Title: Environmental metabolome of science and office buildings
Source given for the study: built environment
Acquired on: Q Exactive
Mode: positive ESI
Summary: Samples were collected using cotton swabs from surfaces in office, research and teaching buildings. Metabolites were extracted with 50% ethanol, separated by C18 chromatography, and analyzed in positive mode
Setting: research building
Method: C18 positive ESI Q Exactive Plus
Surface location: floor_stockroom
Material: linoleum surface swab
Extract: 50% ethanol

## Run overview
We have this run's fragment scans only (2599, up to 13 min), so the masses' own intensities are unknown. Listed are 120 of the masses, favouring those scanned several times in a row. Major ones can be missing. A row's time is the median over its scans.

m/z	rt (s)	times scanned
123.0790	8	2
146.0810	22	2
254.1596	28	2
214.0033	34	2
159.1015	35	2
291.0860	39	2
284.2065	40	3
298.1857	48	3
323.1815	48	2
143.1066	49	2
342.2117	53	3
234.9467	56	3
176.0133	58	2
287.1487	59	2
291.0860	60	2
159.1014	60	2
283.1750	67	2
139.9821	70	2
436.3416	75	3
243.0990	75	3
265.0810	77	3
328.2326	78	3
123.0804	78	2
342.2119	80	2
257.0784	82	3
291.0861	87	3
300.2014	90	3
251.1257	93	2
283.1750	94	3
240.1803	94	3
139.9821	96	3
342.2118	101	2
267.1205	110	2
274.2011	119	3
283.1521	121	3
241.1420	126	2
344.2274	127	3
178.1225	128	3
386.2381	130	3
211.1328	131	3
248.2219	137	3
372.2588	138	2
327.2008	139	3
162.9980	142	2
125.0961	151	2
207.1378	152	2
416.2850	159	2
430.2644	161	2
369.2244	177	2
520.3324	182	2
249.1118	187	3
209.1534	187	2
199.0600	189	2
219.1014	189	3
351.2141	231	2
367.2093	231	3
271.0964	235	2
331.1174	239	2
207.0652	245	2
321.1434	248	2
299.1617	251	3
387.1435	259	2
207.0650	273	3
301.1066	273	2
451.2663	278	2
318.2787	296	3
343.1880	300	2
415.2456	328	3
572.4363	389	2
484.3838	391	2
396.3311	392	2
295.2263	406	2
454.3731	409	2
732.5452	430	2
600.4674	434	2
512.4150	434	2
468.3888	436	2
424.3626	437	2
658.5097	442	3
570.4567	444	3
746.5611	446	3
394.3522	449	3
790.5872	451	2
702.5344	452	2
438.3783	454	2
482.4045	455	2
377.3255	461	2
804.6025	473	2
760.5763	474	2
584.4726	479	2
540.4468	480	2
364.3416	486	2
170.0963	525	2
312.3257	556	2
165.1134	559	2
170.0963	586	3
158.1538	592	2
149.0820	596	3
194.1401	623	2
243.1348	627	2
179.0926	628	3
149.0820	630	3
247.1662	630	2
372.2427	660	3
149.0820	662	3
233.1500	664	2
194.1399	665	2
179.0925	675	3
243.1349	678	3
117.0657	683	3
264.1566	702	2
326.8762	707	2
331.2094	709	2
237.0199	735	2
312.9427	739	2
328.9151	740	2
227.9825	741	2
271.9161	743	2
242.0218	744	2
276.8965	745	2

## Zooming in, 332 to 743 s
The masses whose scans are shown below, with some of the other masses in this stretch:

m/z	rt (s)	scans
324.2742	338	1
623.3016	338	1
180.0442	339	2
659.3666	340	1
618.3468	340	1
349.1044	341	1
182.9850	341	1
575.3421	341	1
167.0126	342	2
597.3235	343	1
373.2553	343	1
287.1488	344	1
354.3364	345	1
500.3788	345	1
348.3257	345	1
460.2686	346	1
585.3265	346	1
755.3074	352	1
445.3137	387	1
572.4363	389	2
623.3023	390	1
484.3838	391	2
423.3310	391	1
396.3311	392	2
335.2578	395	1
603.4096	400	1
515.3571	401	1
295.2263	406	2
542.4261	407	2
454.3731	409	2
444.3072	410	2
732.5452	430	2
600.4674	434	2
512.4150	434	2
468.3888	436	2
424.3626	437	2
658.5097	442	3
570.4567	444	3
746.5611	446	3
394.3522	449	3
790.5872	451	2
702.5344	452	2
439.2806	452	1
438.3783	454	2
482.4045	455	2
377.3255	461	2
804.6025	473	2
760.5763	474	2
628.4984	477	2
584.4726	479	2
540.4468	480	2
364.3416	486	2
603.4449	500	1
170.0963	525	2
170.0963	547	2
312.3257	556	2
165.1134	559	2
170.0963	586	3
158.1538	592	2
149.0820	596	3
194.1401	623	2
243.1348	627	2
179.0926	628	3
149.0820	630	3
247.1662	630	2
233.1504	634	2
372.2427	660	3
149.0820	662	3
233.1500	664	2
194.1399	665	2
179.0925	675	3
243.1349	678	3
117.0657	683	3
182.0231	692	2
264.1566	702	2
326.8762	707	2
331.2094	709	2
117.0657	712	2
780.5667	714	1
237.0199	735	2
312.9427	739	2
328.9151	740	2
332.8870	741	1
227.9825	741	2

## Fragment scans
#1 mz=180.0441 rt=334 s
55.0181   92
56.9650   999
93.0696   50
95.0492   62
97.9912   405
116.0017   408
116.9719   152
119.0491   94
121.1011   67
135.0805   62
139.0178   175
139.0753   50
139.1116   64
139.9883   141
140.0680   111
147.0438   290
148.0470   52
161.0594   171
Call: Fragments with one fitting formula: 55.0181 C3H3O+.

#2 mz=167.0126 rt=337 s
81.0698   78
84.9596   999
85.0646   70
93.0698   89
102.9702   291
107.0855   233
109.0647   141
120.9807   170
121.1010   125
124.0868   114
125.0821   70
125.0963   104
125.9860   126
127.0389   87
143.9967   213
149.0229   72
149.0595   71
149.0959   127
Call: Probably not a sample metabolite as such: calcium adduct ion, CaC5H7N2O2+.

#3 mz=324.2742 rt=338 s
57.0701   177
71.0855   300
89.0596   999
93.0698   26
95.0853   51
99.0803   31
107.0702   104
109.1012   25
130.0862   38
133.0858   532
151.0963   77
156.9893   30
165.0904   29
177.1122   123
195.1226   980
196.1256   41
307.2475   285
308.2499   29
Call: [M+NH4]+ of C16H34O5; best candidate, uncertain: CCCCCCCCOCCOCCOCCOCCO. Likely class: Organooxygen compounds.
Candidates for C16H34O5 [M+NH4]+, with the chance of each: 0.65 CCCCCCCCOCCOCCOCCOCCO; 0.35 other
Peaks: 307.2475 C16H35O5+ (loss of NH3); 195.1226 C8H19O5+ (loss of C8H19N); 177.1122 C8H17O4+; 151.0963 C6H15O4+ (loss of C10H23NO); 133.0858 C6H13O3+; 107.0702 C4H11O3+; 95.0853 C7H11+; 89.0596 C4H9O2+; 71.0855 C5H11+; 57.0701 C4H9+

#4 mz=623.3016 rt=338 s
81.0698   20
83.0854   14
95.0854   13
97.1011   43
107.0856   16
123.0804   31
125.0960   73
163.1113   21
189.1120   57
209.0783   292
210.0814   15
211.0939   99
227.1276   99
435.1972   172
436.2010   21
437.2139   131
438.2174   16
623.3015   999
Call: Tentative composition C30H48NaO12+.
Peaks: 623.3015 C30H48NaO12+ (precursor); 437.2139 C21H34NaO8+ (loss of C9H14O4); 435.1972 C21H32NaO8+ (loss of C9H16O4); 227.1276 C12H19O4+; 211.0939 C9H16NaO4+; 209.0783 C9H14NaO4+; 189.1120 C9H17O4+; 163.1113 C11H15O+; 125.0960 C8H13O+; 123.0804 C8H11O+; 107.0856 C8H11+; 97.1011 C7H13+; 95.0854 C7H11+; 83.0854 C6H11+; 81.0698 C6H9+

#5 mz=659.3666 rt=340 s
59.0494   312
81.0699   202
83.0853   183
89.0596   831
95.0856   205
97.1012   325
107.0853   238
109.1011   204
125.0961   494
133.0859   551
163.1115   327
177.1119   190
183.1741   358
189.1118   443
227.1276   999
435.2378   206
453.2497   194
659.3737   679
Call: Tentative formulas, best first: C32H56N2O10P+ 0.09. Fragments with one fitting formula: 163.1115 C11H15O+, 133.0859 C6H13O3+, 125.0961 C8H13O+, 109.1011 C8H13+, 107.0853 C8H11+, 97.1012 C7H13+, 95.0856 C7H11+, 89.0596 C4H9O2+, 83.0853 C6H11+, 81.0699 C6H9+, 59.0494 C3H7O+. Often a marker: 133.0859 (polyethylene glycol unit), 89.0596 (polyethylene glycol unit); isomers are possible.

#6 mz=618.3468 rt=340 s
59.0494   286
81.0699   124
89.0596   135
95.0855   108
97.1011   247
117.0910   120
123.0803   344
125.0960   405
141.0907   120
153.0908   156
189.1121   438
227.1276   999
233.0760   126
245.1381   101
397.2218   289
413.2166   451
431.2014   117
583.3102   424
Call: Tentative composition C30H52NO12+. Another ion of the same compound would help confirm this.
Peaks: 583.3102 C30H47O11+ (loss of H2O + NH3); 413.2166 C21H33O8+; 397.2218 C21H33O7+; 245.1381 C12H21O5+; 227.1276 C12H19O4+; 189.1121 C9H17O4+; 153.0908 C9H13O2+; 141.0907 C8H13O2+; 125.0960 C8H13O+; 123.0803 C8H11O+; 117.0910 C6H13O2+; 97.1011 C7H13+; 95.0855 C7H11+; 89.0596 C4H9O2+; 81.0699 C6H9+; 59.0494 C3H7O+

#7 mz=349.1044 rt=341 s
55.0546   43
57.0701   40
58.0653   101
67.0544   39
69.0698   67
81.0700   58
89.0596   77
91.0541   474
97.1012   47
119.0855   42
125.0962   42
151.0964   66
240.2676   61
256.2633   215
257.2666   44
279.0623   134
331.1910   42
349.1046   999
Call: Ion C19H18NaO5+, likely [M+Na]+ of C19H18O5; structure open.
Peaks: 349.1046 C19H18NaO5+ (precursor); 279.0623 C15H12NaO4+ (loss of C4H6O); 125.0962 C8H13O+; 119.0855 C9H11+; 97.1012 C7H13+; 91.0541 C7H7+; 81.0700 C6H9+; 69.0698 C5H9+; 67.0544 C5H7+; 57.0701 C4H9+; 55.0546 C4H7+

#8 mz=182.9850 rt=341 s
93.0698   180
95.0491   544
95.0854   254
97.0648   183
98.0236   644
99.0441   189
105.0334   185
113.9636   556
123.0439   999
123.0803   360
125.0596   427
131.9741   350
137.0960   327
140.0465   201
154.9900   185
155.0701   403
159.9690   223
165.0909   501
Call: Probably not a sample metabolite as such: iron adduct ion, FeC5H7N2O2+. A better scan would help confirm this.

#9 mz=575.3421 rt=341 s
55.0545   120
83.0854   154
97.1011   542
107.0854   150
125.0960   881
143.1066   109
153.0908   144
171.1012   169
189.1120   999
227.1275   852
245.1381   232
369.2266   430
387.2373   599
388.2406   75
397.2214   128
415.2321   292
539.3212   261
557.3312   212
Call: Tentative composition C29H51O11+.
Peaks: 557.3312 C29H49O10+ (loss of H2O); 539.3212 C29H47O9+ (loss of 2 H2O); 415.2321 C21H35O8+ (loss of C8H16O3); 397.2214 C21H33O7+ (loss of C8H18O4); 387.2373 C20H35O7+ (loss of C9H16O4); 369.2266 C20H33O6+; 245.1381 C12H21O5+; 227.1275 C12H19O4+; 189.1120 C9H17O4+; 171.1012 C9H15O3+; 153.0908 C9H13O2+; 143.1066 C8H15O2+; 125.0960 C8H13O+; 107.0854 C8H11+; 97.1011 C7H13+; 83.0854 C6H11+; 55.0545 C4H7+

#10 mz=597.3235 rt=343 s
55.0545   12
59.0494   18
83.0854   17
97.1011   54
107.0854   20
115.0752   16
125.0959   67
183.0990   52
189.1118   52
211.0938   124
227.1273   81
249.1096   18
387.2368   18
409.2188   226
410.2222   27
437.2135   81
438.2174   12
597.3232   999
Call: Tentative composition C29H50NaO11+.
Peaks: 597.3232 C29H50NaO11+ (precursor); 437.2135 C21H34NaO8+ (loss of C8H16O3); 409.2188 C20H34NaO7+ (loss of C9H16O4); 387.2368 C20H35O7+; 249.1096 C12H18NaO4+; 227.1273 C12H19O4+; 211.0938 C9H16NaO4+; 189.1118 C9H17O4+; 183.0990 C8H16NaO3+; 125.0959 C8H13O+; 115.0752 C6H11O2+; 107.0854 C8H11+; 97.1011 C7H13+; 83.0854 C6H11+; 59.0494 C3H7O+; 55.0545 C4H7+

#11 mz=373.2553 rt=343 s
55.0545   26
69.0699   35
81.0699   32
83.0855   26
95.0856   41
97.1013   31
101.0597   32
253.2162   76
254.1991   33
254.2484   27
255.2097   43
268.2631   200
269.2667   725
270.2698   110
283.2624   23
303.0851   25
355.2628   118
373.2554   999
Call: Composition C18H38NaO6+; not identified further. Another ion of the same compound would help confirm this.

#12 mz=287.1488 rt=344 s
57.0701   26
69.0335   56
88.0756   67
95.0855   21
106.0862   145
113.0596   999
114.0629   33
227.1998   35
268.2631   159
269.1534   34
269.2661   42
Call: [M+H]+ of C14H22O6; best candidate, uncertain: C=C(C)C(=O)OCCOCCOCCOC(=O)C(=C)C.
Candidates for C14H22O6 [M+H]+, with the chance of each: 0.64 C=C(C)C(=O)OCCOCCOCCOC(=O)C(=C)C; 0.36 other
Peaks: 113.0596 C6H9O2+ (loss of C8H14O4); 69.0335 C4H5O+

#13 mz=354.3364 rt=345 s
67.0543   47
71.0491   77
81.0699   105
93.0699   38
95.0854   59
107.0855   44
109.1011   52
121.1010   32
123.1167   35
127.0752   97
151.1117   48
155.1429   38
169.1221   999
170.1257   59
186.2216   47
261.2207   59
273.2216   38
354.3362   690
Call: Tentative composition C22H44NO2+.
Peaks: 354.3362 C22H44NO2+ (precursor); 186.2216 C12H28N+ (loss of C10H16O2); 169.1221 C10H17O2+ (loss of C12H27N); 151.1117 C10H15O+; 127.0752 C7H11O2+; 109.1011 C8H13+; 107.0855 C8H11+; 95.0854 C7H11+; 81.0699 C6H9+; 71.0491 C4H7O+; 67.0543 C5H7+

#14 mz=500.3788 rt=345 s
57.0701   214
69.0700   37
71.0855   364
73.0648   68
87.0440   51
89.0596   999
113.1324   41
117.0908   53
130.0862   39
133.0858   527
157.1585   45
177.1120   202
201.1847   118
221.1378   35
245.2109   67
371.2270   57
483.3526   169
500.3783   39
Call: [M+NH4]+ of C24H50O9; best candidate, uncertain: CCCCCCCCOCCOCCOCCOCCOCCOCCOCCOCCO. Likely class: Organooxygen compounds.
Candidates for C24H50O9 [M+NH4]+, with the chance of each: 0.65 CCCCCCCCOCCOCCOCCOCCOCCOCCOCCOCCO; 0.35 other
Peaks: 500.3783 C24H54NO9+ (precursor); 483.3526 C24H51O9+ (loss of NH3); 371.2270 C16H35O9+ (loss of C8H19N); 245.2109 C14H29O3+; 201.1847 C12H25O2+; 177.1120 C8H17O4+; 157.1585 C10H21O+; 133.0858 C6H13O3+; 117.0908 C6H13O2+; 113.1324 C8H17+; 89.0596 C4H9O2+; 87.0440 C4H7O2+; 73.0648 C4H9O+; 71.0855 C5H11+; 57.0701 C4H9+

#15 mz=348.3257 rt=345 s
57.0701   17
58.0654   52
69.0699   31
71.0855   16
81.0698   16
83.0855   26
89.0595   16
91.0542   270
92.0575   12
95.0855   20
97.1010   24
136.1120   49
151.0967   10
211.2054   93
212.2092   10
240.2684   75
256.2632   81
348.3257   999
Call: Ion C23H42NO+, likely [M]+ of C23H42NO; structure open. Likely class: Benzene and substituted derivatives.
Candidates for C23H42NO [M]+, with the chance of each: 0.08 CCCCCCCCCCCCC(O)C[N+](C)(C)Cc1ccccc1 (in silico); 0.03 CC(O)CCCCCCCCCCCC[N+](C)(C)Cc1ccccc1 (in silico); 0.89 other
Peaks: 348.3257 C23H42NO+ (precursor); 256.2632 C16H34NO+ (loss of C7H8); 240.2684 C16H34N+ (loss of C7H8O); 211.2054 C14H27O+ (loss of C9H15N); 136.1120 C9H14N+; 97.1010 C7H13+; 95.0855 C7H11+; 91.0542 C7H7+; 83.0855 C6H11+; 81.0698 C6H9+; 71.0855 C5H11+; 69.0699 C5H9+; 58.0654 C3H8N+; 57.0701 C4H9+

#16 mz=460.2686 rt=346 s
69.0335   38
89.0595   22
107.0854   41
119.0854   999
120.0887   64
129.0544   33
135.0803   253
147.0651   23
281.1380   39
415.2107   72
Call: Tentative composition C25H35N5NaO2+. A better scan would help confirm this.
Peaks: 415.2107 C23H28N4NaO2+ (loss of C2H7N); 135.0803 C9H11O+; 119.0854 C9H11+; 107.0854 C8H11+

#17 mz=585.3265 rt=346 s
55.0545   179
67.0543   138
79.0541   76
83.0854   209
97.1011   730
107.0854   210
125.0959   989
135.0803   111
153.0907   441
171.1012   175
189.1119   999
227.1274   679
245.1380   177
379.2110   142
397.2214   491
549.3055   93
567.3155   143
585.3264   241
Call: Tentative composition C30H49O11+.
Peaks: 585.3264 C30H49O11+ (precursor); 567.3155 C30H47O10+ (loss of H2O); 549.3055 C30H45O9+ (loss of 2 H2O); 397.2214 C21H33O7+ (loss of C9H16O4); 379.2110 C21H31O6+; 245.1380 C12H21O5+; 227.1274 C12H19O4+; 189.1119 C9H17O4+; 171.1012 C9H15O3+; 153.0907 C9H13O2+; 135.0803 C9H11O+; 125.0959 C8H13O+; 107.0854 C8H11+; 97.1011 C7H13+; 83.0854 C6H11+; 79.0541 C6H7+; 67.0543 C5H7+; 55.0545 C4H7+

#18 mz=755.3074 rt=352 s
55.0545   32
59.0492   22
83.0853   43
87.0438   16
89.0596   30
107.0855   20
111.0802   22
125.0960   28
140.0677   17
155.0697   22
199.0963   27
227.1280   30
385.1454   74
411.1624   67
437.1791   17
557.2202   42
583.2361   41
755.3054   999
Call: Tentative formulas, best first: C31H51N2O19+ 0.49. Fragments with one fitting formula: 155.0697 C8H11O3+, 125.0960 C8H13O+, 111.0802 C7H11O+, 107.0855 C8H11+, 89.0596 C4H9O2+, 87.0438 C4H7O2+, 83.0853 C6H11+, 59.0492 C3H7O+, 55.0545 C4H7+. Often a marker: 89.0596 (polyethylene glycol unit); isomers are possible.

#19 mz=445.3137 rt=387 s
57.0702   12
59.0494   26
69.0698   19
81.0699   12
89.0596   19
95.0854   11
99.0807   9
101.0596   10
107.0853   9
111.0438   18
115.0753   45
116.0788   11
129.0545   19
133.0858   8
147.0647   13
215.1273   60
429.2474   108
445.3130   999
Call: Ion C22H46NaO7+, likely [M+Na]+ of C22H46O7; structure open. Likely class: Organooxygen compounds. Another ion of the same compound would help confirm this.
Peaks: 445.3130 C22H46NaO7+ (precursor); 215.1273 C11H19O4+; 147.0647 C6H11O4+; 133.0858 C6H13O3+; 129.0545 C6H9O3+; 115.0753 C6H11O2+; 111.0438 C6H7O2+; 107.0853 C8H11+; 101.0596 C5H9O2+; 99.0807 C6H11O+; 95.0854 C7H11+; 89.0596 C4H9O2+; 81.0699 C6H9+; 69.0698 C5H9+; 59.0494 C3H7O+; 57.0702 C4H9+

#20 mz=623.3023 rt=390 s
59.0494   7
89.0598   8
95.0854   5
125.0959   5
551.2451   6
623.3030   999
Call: [M+Na]+ of C30H48O12; best candidate, uncertain: (AA-BD)3 cyclic, O=C1CCCCC(=O)OCCCCOC(=O)CCCCC(=O)OCCCCOC(=O)CCCCC(=O)OCCCCO1. Another ion of the same compound would help confirm this.
Peaks: 623.3030 C30H48NaO12+ (precursor); 551.2451 C26H40NaO11+ (loss of C4H8O); 125.0959 C8H13O+; 95.0854 C7H11+; 89.0598 C4H9O2+; 59.0494 C3H7O+

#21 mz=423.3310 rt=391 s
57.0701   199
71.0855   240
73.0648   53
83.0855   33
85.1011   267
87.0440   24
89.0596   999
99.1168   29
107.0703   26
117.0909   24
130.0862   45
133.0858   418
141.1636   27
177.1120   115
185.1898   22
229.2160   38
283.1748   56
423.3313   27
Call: Appears at about the same time as scan 19, and the two masses fit one molecule, C22H46O7, as [M+Na]+ there and [M+H]+ here. [M+H]+ of C22H46O7; a weak lead is CCCCCCCCCCOCCOCCOCCOCCOCCOCCO or something close to it. Likely class: Organooxygen compounds.
Peaks: 423.3313 C22H47O7+ (precursor); 283.1748 C12H27O7+ (loss of C10H20); 177.1120 C8H17O4+; 133.0858 C6H13O3+; 89.0596 C4H9O2+; 85.1011 C6H13+; 73.0648 C4H9O+; 71.0855 C5H11+; 57.0701 C4H9+

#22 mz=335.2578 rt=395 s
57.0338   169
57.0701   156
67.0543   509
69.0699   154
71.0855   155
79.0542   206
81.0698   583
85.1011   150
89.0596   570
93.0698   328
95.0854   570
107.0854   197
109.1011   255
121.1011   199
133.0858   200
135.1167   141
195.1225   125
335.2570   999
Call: Tentatively the lipid MG 18:3 (C21H36O4, [M+H-H2O]+).
Peaks: 335.2570 C21H35O3+ (precursor); 135.1167 C10H15+; 121.1011 C9H13+; 109.1011 C8H13+; 107.0854 C8H11+; 95.0854 C7H11+; 93.0698 C7H9+; 85.1011 C6H13+; 81.0698 C6H9+; 79.0542 C6H7+; 71.0855 C5H11+; 69.0699 C5H9+; 67.0543 C5H7+; 57.0701 C4H9+; 57.0338 C3H5O+

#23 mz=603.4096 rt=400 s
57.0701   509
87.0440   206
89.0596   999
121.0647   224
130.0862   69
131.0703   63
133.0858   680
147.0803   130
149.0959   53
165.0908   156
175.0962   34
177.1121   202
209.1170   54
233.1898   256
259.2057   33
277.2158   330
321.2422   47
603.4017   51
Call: [M+H]+ of C32H58O10; best candidate, uncertain: Igepal CA, CC(C)(C)CC(C)(C)c1ccc(OCCOCCOCCOCCOCCOCCOCCOCCOCCO)cc1. Likely class: Benzene and substituted derivatives.
Candidates for C32H58O10 [M+H]+, with the chance of each: 0.58 Igepal CA, CC(C)(C)CC(C)(C)c1ccc(OCCOCCOCCOCCOCCOCCOCCOCCOCCO)cc1; 0.42 other
Peaks: 321.2422 C20H33O3+; 277.2158 C18H29O2+; 233.1898 C16H25O+; 209.1170 C12H17O3+; 177.1121 C8H17O4+; 165.0908 C10H13O2+; 149.0959 C10H13O+; 147.0803 C10H11O+; 133.0858 C6H13O3+; 131.0703 C6H11O3+; 121.0647 C8H9O+; 89.0596 C4H9O2+; 87.0440 C4H7O2+; 57.0701 C4H9+

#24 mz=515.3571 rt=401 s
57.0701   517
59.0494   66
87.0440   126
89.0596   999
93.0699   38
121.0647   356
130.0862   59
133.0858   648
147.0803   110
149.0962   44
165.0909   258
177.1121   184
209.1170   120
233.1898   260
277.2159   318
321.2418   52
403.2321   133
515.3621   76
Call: Likely CC(C)(C)CC(C)(C)c1ccc(OCCOCCOCCOCCOCCOCCOCCO)cc1 (C28H50O8, [M+H]+). Likely class: Benzene and substituted derivatives.
Candidates for C28H50O8 [M+H]+, with the chance of each: 0.71 CC(C)(C)CC(C)(C)c1ccc(OCCOCCOCCOCCOCCOCCOCCO)cc1; 0.29 other
Peaks: 515.3621 C28H51O8+ (precursor); 403.2321 C20H35O8+ (piece *c1ccc(OCCOCCOCCOCCOCCOCCOCCO)cc1); 321.2418 C20H33O3+ (piece *CCOCCOCCOc1ccc(C(C)(C)CC(C)(C)C)cc1); 277.2159 C18H29O2+ (piece *CCOCCOc1ccc(C(C)(C)CC(C)(C)C)cc1); 233.1898 C16H25O+ (piece *CCOc1ccc(C(C)(C)CC(C)(C)C)cc1); 209.1170 C12H17O3+; 165.0909 C10H13O2+; 149.0962 C10H13O+; 147.0803 C10H11O+; 121.0647 C8H9O+; 87.0440 C4H7O2+; 59.0494 C3H7O+; 57.0701 C4H9+ (piece *C(C)(C)C)

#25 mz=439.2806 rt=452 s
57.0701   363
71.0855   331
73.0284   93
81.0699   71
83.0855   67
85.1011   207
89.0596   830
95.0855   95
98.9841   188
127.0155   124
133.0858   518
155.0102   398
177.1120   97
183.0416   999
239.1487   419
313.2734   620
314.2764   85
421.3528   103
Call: [M+H]+ of C21H43O7P; a weak lead is CCCCCCCCCCCCCCCC(=O)OCC(O)COP(=O)(O)OCC or something close to it. Likely class: Glycerophospholipids.
Candidates for C21H43O7P [M+H]+, with the chance of each: 0.40 CCCCCCCCCCCCCCCC(=O)OCC(O)COP(=O)(O)OCC; 0.08 CCCCCCCCCCCCCCCC(=O)OCC(O)COP(=O)(OC)OC; 0.03 [2,3-dihydroxypropoxy(hydroxy)phosphoryl] octadecanoate, CCCCCCCCCCCCCCCCCC(=O)OP(=O)(O)OCC(O)CO; 0.49 other
Peaks: 313.2734 C19H37O3+ (loss of C2H7O4P); 183.0416 C5H12O5P+; 177.1120 C8H17O4+; 155.0102 C3H8O5P+; 133.0858 C6H13O3+; 127.0155 C2H8O4P+; 98.9841 H4O4P+; 95.0855 C7H11+; 89.0596 C4H9O2+; 85.1011 C6H13+; 83.0855 C6H11+; 81.0699 C6H9+; 73.0284 C3H5O2+; 71.0855 C5H11+; 57.0701 C4H9+

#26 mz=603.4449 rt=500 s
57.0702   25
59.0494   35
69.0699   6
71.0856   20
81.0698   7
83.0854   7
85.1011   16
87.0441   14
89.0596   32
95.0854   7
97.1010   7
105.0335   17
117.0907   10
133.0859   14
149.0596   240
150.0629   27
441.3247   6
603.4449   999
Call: Ion C31H64NaO9+, likely [M+Na]+ of C31H64O9; structure open. Another ion of the same compound would help confirm this.
Peaks: 603.4449 C31H64NaO9+ (precursor); 149.0596 C9H9O2+; 117.0907 C6H13O2+; 105.0335 C7H5O+; 87.0441 C4H7O2+; 85.1011 C6H13+; 71.0856 C5H11+; 59.0494 C3H7O+; 57.0702 C4H9+

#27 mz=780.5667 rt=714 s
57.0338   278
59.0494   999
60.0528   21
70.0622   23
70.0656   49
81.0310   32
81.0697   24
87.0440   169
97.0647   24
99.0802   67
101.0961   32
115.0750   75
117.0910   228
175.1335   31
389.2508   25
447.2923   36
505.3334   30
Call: Fragments with one fitting formula: 117.0910 C6H13O2+, 115.0750 C6H11O2+, 99.0802 C6H11O+, 87.0440 C4H7O2+, 59.0494 C3H7O+, 57.0338 C3H5O+.

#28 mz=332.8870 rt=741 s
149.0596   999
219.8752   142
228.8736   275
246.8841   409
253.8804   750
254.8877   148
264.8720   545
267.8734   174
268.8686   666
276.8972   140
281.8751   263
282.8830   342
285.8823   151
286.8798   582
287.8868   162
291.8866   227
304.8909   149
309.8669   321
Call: Reads as inorganic or metal-containing ion.

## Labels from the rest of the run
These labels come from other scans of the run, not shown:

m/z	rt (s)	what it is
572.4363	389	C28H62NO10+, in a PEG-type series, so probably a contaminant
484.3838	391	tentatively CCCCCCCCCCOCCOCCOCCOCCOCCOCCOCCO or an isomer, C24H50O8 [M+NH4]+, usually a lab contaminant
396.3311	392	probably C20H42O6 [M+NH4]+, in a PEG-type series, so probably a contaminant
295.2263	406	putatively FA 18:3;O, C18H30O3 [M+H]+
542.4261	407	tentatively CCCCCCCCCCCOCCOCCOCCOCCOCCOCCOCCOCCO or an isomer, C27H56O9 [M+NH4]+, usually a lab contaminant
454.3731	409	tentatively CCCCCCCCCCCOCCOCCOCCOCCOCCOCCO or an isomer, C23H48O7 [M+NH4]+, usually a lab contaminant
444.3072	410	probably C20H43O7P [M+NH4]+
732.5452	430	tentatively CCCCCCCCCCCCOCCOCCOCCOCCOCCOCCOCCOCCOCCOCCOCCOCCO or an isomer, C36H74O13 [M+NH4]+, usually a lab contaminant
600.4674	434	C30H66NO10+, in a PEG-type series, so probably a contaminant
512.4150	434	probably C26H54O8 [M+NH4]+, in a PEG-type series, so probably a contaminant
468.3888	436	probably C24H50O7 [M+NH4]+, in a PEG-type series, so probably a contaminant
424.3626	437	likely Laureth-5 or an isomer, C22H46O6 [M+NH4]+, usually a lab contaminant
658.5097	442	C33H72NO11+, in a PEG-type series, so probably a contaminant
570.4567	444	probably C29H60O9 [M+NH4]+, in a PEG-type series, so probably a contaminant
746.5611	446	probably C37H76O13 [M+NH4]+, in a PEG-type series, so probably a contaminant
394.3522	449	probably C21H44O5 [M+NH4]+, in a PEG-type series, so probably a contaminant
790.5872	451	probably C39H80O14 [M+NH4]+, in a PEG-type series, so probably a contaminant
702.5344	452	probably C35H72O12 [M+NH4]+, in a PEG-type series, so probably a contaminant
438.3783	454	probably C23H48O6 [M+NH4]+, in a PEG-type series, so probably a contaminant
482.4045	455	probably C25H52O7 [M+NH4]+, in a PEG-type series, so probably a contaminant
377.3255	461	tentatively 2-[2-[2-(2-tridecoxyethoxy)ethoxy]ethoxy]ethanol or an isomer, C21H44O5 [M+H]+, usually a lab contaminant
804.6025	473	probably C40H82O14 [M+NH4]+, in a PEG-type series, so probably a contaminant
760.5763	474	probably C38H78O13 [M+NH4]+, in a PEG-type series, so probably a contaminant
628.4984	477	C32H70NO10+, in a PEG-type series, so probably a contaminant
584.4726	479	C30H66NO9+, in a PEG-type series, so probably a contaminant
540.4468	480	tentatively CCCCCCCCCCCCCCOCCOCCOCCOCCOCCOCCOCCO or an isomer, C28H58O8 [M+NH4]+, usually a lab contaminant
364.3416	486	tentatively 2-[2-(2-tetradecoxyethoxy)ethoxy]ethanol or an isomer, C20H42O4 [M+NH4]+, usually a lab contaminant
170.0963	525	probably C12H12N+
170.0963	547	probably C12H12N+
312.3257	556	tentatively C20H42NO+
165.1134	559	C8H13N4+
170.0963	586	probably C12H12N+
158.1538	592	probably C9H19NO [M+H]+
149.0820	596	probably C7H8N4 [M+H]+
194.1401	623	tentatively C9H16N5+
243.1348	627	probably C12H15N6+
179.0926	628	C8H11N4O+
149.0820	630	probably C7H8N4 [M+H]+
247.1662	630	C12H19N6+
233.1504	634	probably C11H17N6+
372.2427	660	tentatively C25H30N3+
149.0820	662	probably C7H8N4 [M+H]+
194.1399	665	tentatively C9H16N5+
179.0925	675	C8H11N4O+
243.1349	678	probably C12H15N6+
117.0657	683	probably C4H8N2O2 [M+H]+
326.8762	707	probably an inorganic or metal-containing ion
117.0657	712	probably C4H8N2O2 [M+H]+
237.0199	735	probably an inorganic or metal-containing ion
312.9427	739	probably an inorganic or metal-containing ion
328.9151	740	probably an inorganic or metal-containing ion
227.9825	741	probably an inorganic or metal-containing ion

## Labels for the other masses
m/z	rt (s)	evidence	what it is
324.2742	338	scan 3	tentatively CCCCCCCCOCCOCCOCCOCCO, C16H34O5 [M+NH4]+, usually a lab contaminant
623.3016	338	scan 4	tentatively C30H48NaO12+
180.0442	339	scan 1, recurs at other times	not assigned (perhaps background, or a peak's tail)
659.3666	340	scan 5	not assigned
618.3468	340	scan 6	tentatively C30H52NO12+
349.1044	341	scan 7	probably C19H18O5 [M+Na]+
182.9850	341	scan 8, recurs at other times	probably an iron adduct ion (perhaps background, or a peak's tail)
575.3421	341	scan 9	tentatively C29H51O11+
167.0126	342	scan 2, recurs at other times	probably a calcium adduct ion (perhaps background, or a peak's tail)
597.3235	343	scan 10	tentatively C29H50NaO11+
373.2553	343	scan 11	probably C18H38NaO6+
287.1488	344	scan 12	tentatively C=C(C)C(=O)OCCOCCOCCOC(=O)C(=C)C, C14H22O6 [M+H]+, usually a lab contaminant
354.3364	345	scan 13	tentatively C22H44NO2+
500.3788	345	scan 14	tentatively CCCCCCCCOCCOCCOCCOCCOCCOCCOCCOCCO, C24H50O9 [M+NH4]+, usually a lab contaminant
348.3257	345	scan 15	probably C23H42NO [M]+
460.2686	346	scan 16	tentatively C25H35N5NaO2+
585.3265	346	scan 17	tentatively C30H49O11+
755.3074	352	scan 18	not assigned
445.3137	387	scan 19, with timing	probably [M+Na]+ of the molecule that gives 423.3310 (tentatively CCCCCCCCCCOCCOCCOCCOCCOCCOCCO or an isomer), usually a lab contaminant
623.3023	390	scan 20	tentatively (AA-BD)3 cyclic, C30H48O12 [M+Na]+, usually a lab contaminant
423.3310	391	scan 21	tentatively CCCCCCCCCCOCCOCCOCCOCCOCCOCCO or an isomer, C22H46O7 [M+H]+, usually a lab contaminant
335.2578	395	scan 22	tentatively MG 18:3, C21H36O4 [M+H-H2O]+
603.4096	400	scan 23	tentatively Igepal CA, C32H58O10 [M+H]+, usually a lab contaminant
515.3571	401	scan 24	likely CC(C)(C)CC(C)(C)c1ccc(OCCOCCOCCOCCOCCOCCOCCO)cc1, C28H50O8 [M+H]+, usually a lab contaminant
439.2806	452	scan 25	tentatively CCCCCCCCCCCCCCCC(=O)OCC(O)COP(=O)(O)OCC or an isomer, C21H43O7P [M+H]+
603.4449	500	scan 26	probably C31H64O9 [M+Na]+
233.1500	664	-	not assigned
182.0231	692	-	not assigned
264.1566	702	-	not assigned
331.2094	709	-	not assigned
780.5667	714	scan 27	not assigned
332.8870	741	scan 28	probably an inorganic or metal-containing ion

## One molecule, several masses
- At 391 s, 2 masses probably come from one molecule, tentatively CCCCCCCCCCOCCOCCOCCOCCOCCOCCO or an isomer (C22H46O7), usually a lab contaminant: 423.3310 [M+H]+ and 445.3137 [M+Na]+.